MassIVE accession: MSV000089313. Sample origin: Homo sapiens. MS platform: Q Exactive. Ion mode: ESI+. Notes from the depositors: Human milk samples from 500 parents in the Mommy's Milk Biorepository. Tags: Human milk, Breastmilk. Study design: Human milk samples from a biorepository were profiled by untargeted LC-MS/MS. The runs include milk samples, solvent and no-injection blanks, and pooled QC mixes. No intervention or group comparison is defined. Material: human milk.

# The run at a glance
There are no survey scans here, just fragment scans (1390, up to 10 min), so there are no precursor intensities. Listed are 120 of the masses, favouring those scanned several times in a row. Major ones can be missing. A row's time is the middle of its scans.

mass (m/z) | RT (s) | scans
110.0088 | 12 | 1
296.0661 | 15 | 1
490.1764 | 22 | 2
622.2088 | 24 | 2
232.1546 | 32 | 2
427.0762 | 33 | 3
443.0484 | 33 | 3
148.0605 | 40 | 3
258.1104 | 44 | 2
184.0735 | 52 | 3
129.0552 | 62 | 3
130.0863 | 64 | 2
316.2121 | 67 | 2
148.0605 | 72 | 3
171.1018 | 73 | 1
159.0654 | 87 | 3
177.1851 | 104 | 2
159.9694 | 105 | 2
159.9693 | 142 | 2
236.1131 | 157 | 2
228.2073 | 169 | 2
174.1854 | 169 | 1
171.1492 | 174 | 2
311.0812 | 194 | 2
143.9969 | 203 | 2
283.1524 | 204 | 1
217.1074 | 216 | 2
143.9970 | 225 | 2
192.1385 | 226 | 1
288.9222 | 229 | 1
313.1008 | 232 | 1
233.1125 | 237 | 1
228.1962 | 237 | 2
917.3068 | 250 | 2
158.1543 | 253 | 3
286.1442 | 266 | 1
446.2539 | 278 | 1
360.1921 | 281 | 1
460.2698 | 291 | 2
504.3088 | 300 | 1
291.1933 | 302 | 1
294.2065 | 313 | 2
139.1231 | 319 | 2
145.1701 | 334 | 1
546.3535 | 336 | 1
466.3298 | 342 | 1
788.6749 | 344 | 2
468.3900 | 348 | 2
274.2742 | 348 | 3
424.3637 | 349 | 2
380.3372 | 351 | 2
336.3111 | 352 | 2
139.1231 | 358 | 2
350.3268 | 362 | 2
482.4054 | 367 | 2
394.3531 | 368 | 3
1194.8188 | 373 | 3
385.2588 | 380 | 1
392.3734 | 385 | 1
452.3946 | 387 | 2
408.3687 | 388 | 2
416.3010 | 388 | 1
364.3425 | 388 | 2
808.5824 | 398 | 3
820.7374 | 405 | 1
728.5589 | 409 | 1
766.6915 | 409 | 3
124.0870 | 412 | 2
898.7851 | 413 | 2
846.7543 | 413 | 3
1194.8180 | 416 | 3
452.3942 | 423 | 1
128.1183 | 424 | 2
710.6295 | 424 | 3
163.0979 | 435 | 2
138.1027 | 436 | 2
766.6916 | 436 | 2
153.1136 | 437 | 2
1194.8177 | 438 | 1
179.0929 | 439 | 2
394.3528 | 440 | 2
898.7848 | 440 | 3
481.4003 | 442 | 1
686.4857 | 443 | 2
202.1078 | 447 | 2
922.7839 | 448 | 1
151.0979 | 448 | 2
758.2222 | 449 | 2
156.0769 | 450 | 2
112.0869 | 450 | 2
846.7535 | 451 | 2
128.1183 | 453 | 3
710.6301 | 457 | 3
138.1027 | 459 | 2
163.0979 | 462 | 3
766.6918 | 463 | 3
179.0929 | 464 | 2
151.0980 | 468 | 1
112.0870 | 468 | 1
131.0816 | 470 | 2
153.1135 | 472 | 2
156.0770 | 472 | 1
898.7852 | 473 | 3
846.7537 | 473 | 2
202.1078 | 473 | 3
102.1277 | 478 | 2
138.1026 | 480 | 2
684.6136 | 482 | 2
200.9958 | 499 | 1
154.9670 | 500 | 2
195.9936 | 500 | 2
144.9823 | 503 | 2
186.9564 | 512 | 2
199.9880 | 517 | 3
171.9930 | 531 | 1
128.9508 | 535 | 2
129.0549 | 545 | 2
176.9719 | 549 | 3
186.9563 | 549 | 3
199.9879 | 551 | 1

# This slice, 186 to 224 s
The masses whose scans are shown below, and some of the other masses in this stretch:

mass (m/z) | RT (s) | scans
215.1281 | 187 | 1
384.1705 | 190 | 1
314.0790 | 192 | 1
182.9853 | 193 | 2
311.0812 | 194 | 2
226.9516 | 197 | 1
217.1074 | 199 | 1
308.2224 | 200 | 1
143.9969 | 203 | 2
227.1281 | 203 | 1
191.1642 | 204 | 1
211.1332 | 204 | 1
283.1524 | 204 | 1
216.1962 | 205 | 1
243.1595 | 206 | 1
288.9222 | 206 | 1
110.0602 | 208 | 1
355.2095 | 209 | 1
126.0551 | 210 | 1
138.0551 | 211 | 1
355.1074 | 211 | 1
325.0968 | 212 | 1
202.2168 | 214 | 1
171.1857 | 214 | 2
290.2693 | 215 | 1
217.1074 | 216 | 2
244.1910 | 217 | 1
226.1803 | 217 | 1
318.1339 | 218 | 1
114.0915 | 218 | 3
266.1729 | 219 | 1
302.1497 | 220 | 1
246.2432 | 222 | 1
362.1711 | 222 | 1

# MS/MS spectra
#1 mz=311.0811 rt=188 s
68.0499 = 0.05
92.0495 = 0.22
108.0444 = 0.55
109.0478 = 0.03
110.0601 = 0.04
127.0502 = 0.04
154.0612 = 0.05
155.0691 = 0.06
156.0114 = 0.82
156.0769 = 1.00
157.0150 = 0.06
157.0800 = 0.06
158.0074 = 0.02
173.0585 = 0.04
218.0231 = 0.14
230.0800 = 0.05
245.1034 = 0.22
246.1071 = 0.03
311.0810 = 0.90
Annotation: [M+H]+ of Sulfadimethoxine (C12H14N4O4S); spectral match. COc1cc(NS(=O)(=O)c2ccc(N)cc2)nc(OC)n1 Alternative with the same formula: Sulfadoxine (COc1ncnc(NS(=O)(=O)c2ccc(N)cc2)c1OC).
Peak formulas, by exact mass:
68.0499: C4H6N+
92.0495: C6H6N+
108.0444: C6H6NO+
110.0601: C6H8NO+
127.0502: C5H7N2O2+
154.0612: C6H8N3O2+
156.0114: C6H6NO2S+
156.0769: C6H10N3O2+
218.0231: C6H8N3O4S+
245.1034: C12H13N4O2+
311.0810: precursor

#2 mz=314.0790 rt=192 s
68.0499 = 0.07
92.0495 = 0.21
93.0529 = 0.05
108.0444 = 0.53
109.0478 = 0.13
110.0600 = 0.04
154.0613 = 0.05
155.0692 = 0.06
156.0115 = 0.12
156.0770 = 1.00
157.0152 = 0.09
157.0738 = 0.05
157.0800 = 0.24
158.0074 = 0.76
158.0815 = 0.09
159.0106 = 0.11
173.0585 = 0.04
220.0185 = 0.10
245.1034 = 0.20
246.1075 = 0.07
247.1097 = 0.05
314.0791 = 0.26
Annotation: Low-mass fragments fit 156.0770 C6H10N3O2+, 154.0613 C6H8N3O2+, 108.0444 C6H6NO+, 92.0495 C6H6N+, 68.0499 C4H6N+.

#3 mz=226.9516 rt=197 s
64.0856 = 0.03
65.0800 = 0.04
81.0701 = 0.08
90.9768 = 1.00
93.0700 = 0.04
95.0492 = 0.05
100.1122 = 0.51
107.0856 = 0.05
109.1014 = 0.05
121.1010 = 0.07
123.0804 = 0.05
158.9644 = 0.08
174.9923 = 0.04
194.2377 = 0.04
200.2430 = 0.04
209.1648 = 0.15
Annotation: Likely salt cluster ion. Confidence 0.97.

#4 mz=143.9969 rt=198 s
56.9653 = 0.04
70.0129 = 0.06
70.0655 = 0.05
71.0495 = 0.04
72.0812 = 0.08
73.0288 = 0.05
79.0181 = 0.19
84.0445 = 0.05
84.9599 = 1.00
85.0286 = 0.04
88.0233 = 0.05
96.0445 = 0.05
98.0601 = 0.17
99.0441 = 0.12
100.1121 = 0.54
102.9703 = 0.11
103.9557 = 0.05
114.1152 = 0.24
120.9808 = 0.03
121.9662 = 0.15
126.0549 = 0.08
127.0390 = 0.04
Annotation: Likely inorganic or metal-containing ion. A better scan would help confirm this. Confidence 0.78.

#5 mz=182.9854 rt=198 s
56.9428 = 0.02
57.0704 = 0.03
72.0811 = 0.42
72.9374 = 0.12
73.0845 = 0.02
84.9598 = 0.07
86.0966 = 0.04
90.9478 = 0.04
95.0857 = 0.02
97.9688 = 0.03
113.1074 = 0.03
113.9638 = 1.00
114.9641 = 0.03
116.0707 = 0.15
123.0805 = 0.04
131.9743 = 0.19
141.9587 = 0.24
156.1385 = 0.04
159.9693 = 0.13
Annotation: Reads as iron adduct ion (FeC5H7N2O2+). Confidence 0.82.

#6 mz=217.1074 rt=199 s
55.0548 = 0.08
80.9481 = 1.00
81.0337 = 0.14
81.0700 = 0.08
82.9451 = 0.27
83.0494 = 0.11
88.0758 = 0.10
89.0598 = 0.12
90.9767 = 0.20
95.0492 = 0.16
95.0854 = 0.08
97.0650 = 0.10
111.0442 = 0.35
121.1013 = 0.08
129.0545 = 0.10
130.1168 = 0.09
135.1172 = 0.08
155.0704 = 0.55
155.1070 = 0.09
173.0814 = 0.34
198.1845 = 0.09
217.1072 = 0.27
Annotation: Best ion formula, uncertain: C10H17O5+. A better scan would help confirm this. Confidence 0.77.
Candidates for C10H16O5 [M+H]+, with the chance of each:
Lactone G (AA-DEG), O=C1CCCCC(=O)OCCOCCO1 15%
none of these 85%
Peak formulas, by exact mass:
55.0548: C4H7+
81.0337: C5H5O+
81.0700: C6H9+
83.0494: C5H7O+
89.0598: C4H9O2+
95.0492: C6H7O+
95.0854: C7H11+
97.0650: C6H9O+
111.0442: C6H7O2+
121.1013: C9H13+
129.0545: C6H9O3+
155.0704: C8H11O3+
155.1070: C9H15O2+
173.0814: C8H13O4+
217.1072: precursor

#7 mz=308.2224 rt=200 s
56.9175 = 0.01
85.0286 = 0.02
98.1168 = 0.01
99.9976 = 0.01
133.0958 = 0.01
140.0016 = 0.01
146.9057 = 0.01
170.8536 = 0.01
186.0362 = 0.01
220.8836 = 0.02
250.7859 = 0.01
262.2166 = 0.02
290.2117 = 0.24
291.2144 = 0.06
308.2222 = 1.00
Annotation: Ion C18H30NO3+, likely [M+H]+ of C18H29NO3; structure open. A better scan would help confirm this. Confidence 0.86.
Candidates for C18H29NO3 [M+H]+, with the chance of each:
O=C(O)CC1(CN2CC3(CCCCC3)CC2=O)CCCCC1 39%
O=C(O)C1CCC1C(=O)N1CCCC1CCC1CCCCC1 3%
none of these 58%
Peak formulas, by exact mass:
85.0286: C4H5O2+
262.2166: C17H28NO+
290.2117: C18H28NO2+
308.2222: precursor

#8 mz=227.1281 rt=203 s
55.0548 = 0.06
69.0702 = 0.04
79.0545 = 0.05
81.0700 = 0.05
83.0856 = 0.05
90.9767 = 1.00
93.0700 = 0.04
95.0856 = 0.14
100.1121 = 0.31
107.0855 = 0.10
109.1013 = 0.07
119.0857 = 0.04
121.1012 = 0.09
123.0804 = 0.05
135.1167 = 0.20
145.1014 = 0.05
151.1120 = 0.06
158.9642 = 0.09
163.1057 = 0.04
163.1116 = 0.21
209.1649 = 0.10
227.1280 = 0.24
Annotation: Ion C12H19O4+, likely [M+H]+ of C12H18O4; structure open. Some main peaks are unassigned, so the spectrum may be mixed.

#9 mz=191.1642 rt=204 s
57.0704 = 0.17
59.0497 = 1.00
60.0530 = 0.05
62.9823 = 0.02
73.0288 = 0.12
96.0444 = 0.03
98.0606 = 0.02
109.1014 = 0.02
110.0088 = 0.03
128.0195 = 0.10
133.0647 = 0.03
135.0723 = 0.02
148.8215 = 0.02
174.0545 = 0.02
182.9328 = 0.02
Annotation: Ion C10H23O3+, likely [M+H]+ of C10H22O3; structure open. Confidence 0.96. Likely class: Organooxygen compounds.
Candidates for C10H22O3 [M+H]+, with the chance of each:
1-(1-butoxypropan-2-yloxy)propan-2-ol, CCCCOCC(C)OCC(C)O 22%
2-(2-butoxypropoxy)propan-1-ol, CCCCOC(C)COC(C)CO 6%
3-(3-butoxypropoxy)propan-1-ol, CCCCOCCCOCCCO (in silico) 4%
none of these 68%
Peak formulas, by exact mass:
57.0704: C4H9+
59.0497: C3H7O+
73.0288: C3H5O2+

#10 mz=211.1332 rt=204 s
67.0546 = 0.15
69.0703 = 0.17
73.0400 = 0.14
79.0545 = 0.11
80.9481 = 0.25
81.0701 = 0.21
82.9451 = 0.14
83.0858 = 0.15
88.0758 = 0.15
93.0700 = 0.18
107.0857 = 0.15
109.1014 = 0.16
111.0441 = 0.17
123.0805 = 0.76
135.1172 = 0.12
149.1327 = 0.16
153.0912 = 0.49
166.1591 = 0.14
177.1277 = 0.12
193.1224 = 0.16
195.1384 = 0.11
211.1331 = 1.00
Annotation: Ion formula C12H19O3+; adduct and structure open. Confidence 1.00.
Peak formulas, by exact mass:
67.0546: C5H7+
69.0703: C5H9+
79.0545: C6H7+
81.0701: C6H9+
83.0858: C6H11+
93.0700: C7H9+
107.0857: C8H11+
109.1014: C8H13+
111.0441: C6H7O2+
123.0805: C8H11O+
135.1172: C10H15+
149.1327: C11H17+
153.0912: C9H13O2+
193.1224: C12H17O2+
211.1331: precursor

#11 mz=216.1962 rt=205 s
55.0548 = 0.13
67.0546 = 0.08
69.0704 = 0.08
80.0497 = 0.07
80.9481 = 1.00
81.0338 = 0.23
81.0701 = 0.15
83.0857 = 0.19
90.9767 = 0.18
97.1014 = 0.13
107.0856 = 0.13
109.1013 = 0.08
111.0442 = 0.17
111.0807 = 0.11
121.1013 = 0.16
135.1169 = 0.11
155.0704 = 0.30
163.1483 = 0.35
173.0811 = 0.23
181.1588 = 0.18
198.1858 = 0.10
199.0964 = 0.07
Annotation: Ion C12H26NO2+, likely [M+NH4]+ of C12H22O2; structure open.

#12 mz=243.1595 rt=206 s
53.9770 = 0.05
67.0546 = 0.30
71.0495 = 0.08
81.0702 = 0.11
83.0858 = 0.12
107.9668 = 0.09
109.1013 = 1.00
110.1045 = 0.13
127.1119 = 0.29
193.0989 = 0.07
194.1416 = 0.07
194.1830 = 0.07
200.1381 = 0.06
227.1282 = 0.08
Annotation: Ion C13H23O4+, likely [M+H]+ of C13H22O4; structure open. Confidence 0.84.
Peak formulas, by exact mass:
67.0546: C5H7+
71.0495: C4H7O+
81.0702: C6H9+
83.0858: C6H11+
109.1013: C8H13+
127.1119: C8H15O+
227.1282: C12H19O4+

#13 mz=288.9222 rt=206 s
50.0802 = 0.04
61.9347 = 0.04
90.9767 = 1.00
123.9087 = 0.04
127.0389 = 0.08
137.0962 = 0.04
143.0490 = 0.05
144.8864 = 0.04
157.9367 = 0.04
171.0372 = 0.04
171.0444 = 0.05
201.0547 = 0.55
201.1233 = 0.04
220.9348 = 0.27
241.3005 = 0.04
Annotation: Likely inorganic or metal-containing ion. A better scan would help confirm this. Confidence 0.78.

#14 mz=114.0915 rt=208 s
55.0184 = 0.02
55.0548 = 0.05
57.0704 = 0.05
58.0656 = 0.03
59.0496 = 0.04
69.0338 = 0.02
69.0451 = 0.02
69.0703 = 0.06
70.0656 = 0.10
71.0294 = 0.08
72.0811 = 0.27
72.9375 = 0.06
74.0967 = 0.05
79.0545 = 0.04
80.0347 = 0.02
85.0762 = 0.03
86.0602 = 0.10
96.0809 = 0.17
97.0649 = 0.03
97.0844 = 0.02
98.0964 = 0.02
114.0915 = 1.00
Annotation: Ion formula C6H12NO+; adduct and structure open. Confidence 1.00.
Peak formulas, by exact mass:
55.0184: C3H3O+
55.0548: C4H7+
57.0704: C4H9+
58.0656: C3H8N+
59.0496: C3H7O+
69.0338: C4H5O+
69.0703: C5H9+
70.0656: C4H8N+
72.0811: C4H10N+
79.0545: C6H7+
86.0602: C4H8NO+
96.0809: C6H10N+
97.0649: C6H9O+
114.0915: precursor

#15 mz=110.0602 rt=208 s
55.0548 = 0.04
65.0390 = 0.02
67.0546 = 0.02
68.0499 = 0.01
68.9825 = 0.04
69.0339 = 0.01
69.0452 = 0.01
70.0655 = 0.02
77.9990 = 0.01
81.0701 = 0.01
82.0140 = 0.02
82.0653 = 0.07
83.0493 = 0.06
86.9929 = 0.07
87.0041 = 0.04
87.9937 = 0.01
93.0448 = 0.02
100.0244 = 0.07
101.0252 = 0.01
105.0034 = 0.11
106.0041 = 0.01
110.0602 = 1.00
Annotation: Best ion formula, uncertain: C6H8NO+. A better scan would help confirm this.

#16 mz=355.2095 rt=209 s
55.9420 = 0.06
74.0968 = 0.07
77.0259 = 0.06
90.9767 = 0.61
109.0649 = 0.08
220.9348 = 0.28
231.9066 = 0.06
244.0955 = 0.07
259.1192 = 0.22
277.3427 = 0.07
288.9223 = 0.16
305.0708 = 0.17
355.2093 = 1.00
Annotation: Low-mass fragments fit 109.0649 C7H9O+, 74.0968 C4H12N+.

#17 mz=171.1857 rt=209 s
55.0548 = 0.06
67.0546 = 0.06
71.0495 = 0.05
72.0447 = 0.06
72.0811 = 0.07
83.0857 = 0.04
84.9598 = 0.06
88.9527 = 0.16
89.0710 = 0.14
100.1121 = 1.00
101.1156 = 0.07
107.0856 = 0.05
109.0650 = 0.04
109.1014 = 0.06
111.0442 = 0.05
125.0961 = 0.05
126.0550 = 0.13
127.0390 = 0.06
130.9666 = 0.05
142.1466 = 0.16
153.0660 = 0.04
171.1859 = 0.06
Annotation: Ion C10H23N2+, likely [M+H]+ of C10H22N2; structure open. Confidence 0.88.
Peak formulas, by exact mass:
55.0548: C4H7+
67.0546: C5H7+
72.0811: C4H10N+
83.0857: C6H11+
100.1121: C6H14N+
171.1859: precursor

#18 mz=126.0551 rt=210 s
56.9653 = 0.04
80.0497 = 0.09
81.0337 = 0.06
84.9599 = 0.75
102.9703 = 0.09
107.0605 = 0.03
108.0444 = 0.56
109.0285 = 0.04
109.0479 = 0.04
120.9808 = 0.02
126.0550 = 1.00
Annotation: Ion C6H8NO2+, likely [M+H]+ of C6H7NO2; structure open.

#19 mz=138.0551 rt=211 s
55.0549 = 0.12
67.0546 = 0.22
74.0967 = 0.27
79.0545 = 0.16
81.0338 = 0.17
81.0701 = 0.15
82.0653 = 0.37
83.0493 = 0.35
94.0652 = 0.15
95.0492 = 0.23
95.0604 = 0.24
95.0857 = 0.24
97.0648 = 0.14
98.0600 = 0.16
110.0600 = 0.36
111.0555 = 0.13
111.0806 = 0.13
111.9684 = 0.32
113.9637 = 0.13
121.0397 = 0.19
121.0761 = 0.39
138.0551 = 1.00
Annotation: Ion formula C7H8NO2+; adduct and structure open.

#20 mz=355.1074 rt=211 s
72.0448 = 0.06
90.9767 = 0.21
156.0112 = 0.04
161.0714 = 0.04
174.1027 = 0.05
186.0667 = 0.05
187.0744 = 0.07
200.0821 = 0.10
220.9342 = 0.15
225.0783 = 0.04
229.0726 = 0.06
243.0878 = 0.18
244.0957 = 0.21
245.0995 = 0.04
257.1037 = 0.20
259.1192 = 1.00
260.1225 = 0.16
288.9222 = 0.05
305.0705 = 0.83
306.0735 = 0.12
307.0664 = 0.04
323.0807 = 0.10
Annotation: Ion C14H19N4O5S+, likely [M+H]+ of C14H18N4O5S; structure open. Confidence 0.95.
Peak formulas, by exact mass:
72.0448: C3H6NO+
156.0112: C6H6NO2S+
161.0714: C9H9N2O+
174.1027: C10H12N3+
186.0667: C10H8N3O+
200.0821: C11H10N3O+
229.0726: C11H9N4O2+
243.0878: C12H11N4O2+
244.0957: C12H12N4O2+•
257.1037: C13H13N4O2+
259.1192: C13H15N4O2+
305.0705: C13H13N4O3S+
323.0807: C13H15N4O4S+

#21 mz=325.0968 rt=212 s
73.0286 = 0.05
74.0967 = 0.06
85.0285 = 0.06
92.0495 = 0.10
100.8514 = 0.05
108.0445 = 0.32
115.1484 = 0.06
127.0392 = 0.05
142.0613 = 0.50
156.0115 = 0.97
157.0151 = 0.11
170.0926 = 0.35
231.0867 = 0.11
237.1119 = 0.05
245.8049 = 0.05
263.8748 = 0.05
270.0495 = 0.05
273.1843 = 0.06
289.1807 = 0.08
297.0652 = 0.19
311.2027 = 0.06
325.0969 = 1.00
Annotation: Ion C13H17N4O4S+, likely [M+H]+ of C13H16N4O4S; structure open. Confidence 0.96. Likely class: Benzene and substituted derivatives.
Candidates for C13H16N4O4S [M+H]+, with the chance of each:
CCOc1nc(NS(=O)(=O)c2ccc(N)cc2)cc(OC)n1 (in silico) 9%
CCOc1cc(NS(=O)(=O)c2ccc(N)cc2)nc(OC)n1 (in silico) 5%
CCOc1cc(OC)nc(NS(=O)(=O)c2ccc(N)cc2)n1 (in silico) 3%
none of these 83%
Peak formulas, by exact mass:
73.0286: C3H5O2+
74.0967: C4H12N+
85.0285: C4H5O2+
92.0495: C6H6N+
108.0445: C6H6NO+
127.0392: C6H7O3+
142.0613: C5H8N3O2+
156.0115: C6H6NO2S+
170.0926: C7H12N3O2+
297.0652: C11H13N4O4S+
325.0969: precursor

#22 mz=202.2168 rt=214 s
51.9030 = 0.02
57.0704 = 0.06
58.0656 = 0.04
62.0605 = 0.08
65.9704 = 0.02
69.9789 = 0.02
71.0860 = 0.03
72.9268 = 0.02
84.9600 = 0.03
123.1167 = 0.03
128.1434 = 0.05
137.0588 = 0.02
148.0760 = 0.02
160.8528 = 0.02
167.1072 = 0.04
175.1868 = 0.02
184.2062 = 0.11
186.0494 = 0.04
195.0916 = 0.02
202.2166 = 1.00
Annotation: Ion formula C12H28NO+; adduct and structure open. Confidence 0.97.
Peak formulas, by exact mass:
57.0704: C4H9+
58.0656: C3H8N+
62.0605: C2H8NO+
71.0860: C5H11+
128.1434: C8H18N+
184.2062: C12H26N+
202.2166: precursor

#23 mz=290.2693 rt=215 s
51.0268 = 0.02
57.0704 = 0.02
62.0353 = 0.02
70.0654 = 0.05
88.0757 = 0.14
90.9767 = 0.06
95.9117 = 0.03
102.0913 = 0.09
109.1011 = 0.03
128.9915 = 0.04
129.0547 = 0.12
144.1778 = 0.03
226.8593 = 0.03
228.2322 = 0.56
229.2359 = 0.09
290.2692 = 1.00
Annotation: [M+H]+ of C16H35NO3; a weak lead is 2-[decyl-[2-(2-hydroxyethoxy)ethyl]amino]ethanol, CCCCCCCCCCN(CCO)CCOCCO or something close to it. Confidence 0.63.
Peak formulas, by exact mass:
57.0704: C4H9+
70.0654: C4H8N+
88.0757: C4H10NO+
102.0913: C5H12NO+
109.1011: C8H13+
228.2322: C14H30NO+
290.2692: precursor

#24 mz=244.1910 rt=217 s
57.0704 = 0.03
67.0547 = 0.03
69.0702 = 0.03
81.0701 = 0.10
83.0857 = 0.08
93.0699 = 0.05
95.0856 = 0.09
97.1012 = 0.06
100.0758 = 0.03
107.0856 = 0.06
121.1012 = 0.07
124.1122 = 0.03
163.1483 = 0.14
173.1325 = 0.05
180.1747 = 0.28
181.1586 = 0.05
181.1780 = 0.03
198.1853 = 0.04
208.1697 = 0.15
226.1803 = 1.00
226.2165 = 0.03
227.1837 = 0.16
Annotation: Ion C13H26NO3+, likely [M+H]+ of C13H25NO3; structure open. Confidence 0.98. Likely class: Fatty Acyls.
Candidates for C13H25NO3 [M+H]+, with the chance of each:
13-amino-13-oxotridecanoic acid, NC(=O)CCCCCCCCCCCC(=O)O (in silico) 21%
none of these 79%
Peak formulas, by exact mass:
81.0701: C6H9+
83.0857: C6H11+
93.0699: C7H9+
95.0856: C7H11+
97.1012: C7H13+
107.0856: C8H11+
121.1012: C9H13+
163.1483: C12H19+
173.1325: C13H17+
180.1747: C12H22N+
181.1586: C12H21O+
198.1853: C12H24NO+
208.1697: C13H22NO+
226.1803: C13H24NO2+

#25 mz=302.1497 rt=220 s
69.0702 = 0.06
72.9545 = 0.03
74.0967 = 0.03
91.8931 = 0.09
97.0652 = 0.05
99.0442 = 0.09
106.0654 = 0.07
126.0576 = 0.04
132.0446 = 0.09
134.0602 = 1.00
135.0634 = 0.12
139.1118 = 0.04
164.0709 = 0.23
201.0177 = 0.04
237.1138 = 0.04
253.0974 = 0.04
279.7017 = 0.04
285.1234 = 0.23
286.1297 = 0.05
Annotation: Ion C16H20N3O3+, likely [M+NH4]+ of C16H16N2O3; structure open. Confidence 0.86.
Candidates for C16H16N2O3 [M+NH4]+, with the chance of each:
COC(=O)Nc1ccc(Cc2ccc(NC=O)cc2)cc1 (in silico) 19%
none of these 81%
Peak formulas, by exact mass:
69.0702: C5H9+
97.0652: C6H9O+
99.0442: C5H7O2+
106.0654: C7H8N+
132.0446: C8H6NO+
134.0602: C8H8NO+
164.0709: C9H10NO2+
253.0974: C15H13N2O2+
285.1234: C16H17N2O3+

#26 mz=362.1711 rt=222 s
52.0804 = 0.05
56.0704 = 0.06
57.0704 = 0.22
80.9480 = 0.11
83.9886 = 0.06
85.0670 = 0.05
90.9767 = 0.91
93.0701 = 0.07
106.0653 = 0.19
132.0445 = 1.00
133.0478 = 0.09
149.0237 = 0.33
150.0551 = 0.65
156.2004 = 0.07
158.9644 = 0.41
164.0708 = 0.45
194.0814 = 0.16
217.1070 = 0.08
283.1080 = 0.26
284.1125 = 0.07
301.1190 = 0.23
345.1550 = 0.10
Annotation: Ion C18H24N3O5+, likely [M+NH4]+ of C18H20N2O5; structure open. Confidence 0.96.
Candidates for C18H20N2O5 [M+NH4]+, with the chance of each:
COC(=O)Nc1ccc(Cc2ccc(NC(=O)OCCO)cc2)cc1 (in silico) 22%
none of these 78%
Peak formulas, by exact mass:
57.0704: C4H9+
93.0701: C7H9+
106.0653: C7H8N+
132.0445: C8H6NO+
149.0237: C8H5O3+
150.0551: C8H8NO2+
164.0708: C9H10NO2+
194.0814: C10H12NO3+
217.1070: C10H17O5+
283.1080: C16H15N2O3+
301.1190: C16H17N2O4+

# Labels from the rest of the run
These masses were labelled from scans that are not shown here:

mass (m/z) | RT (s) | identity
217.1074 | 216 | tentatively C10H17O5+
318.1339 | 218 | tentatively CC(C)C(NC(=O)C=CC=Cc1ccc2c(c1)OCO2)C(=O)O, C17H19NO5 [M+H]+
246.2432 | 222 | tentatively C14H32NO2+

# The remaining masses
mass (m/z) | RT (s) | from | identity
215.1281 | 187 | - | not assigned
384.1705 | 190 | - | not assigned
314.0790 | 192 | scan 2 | not assigned
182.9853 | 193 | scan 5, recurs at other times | probably an iron adduct ion (perhaps background, or a peak's tail)
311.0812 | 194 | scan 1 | putatively Sulfadimethoxine or an isomer, C12H14N4O4S [M+H]+, often an added standard
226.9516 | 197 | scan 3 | probably a salt cluster ion
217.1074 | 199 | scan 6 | tentatively C10H17O5+
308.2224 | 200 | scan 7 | probably C18H29NO3 [M+H]+
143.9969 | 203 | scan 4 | probably an inorganic or metal-containing ion
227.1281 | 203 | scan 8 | probably C12H18O4 [M+H]+ (the spectrum may be mixed)
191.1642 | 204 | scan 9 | probably C10H22O3 [M+H]+
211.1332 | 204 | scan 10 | C12H19O3+
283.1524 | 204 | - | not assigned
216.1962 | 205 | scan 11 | probably C12H22O2 [M+NH4]+
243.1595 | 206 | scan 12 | probably C13H22O4 [M+H]+
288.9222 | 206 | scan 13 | probably an inorganic or metal-containing ion
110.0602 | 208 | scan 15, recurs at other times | tentatively C6H8NO+ (perhaps background, or a peak's tail)
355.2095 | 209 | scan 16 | not assigned
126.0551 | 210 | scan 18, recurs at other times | probably C6H7NO2 [M+H]+ (perhaps background, or a peak's tail)
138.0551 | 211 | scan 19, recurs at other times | probably C7H8NO2+ (perhaps background, or a peak's tail)
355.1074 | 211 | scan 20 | probably C14H18N4O5S [M+H]+
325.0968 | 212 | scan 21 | probably C13H16N4O4S [M+H]+
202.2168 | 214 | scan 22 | C12H28NO+
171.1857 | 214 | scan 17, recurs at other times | probably C10H22N2 [M+H]+ (perhaps background, or a peak's tail)
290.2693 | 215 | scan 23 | tentatively 2-[decyl-[2-(2-hydroxyethoxy)ethyl]amino]ethanol or an isomer, C16H35NO3 [M+H]+, usually a lab contaminant
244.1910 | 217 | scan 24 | probably C13H25NO3 [M+H]+
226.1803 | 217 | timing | probably [M+H-H2O]+ of the molecule that gives 244.1910 (C13H25NO3)
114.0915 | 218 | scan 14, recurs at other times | C6H12NO+ (perhaps background, or a peak's tail)
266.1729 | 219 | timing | probably [M+Na]+ of the molecule that gives 244.1910 (C13H25NO3)
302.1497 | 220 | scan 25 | probably C16H16N2O3 [M+NH4]+
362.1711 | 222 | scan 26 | probably C18H20N2O5 [M+NH4]+

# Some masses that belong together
- At 217 s, 3 masses probably come from one molecule, C13H25NO3: 244.1910 [M+H]+, 266.1729 [M+Na]+ and 226.1803 [M+H-H2O]+.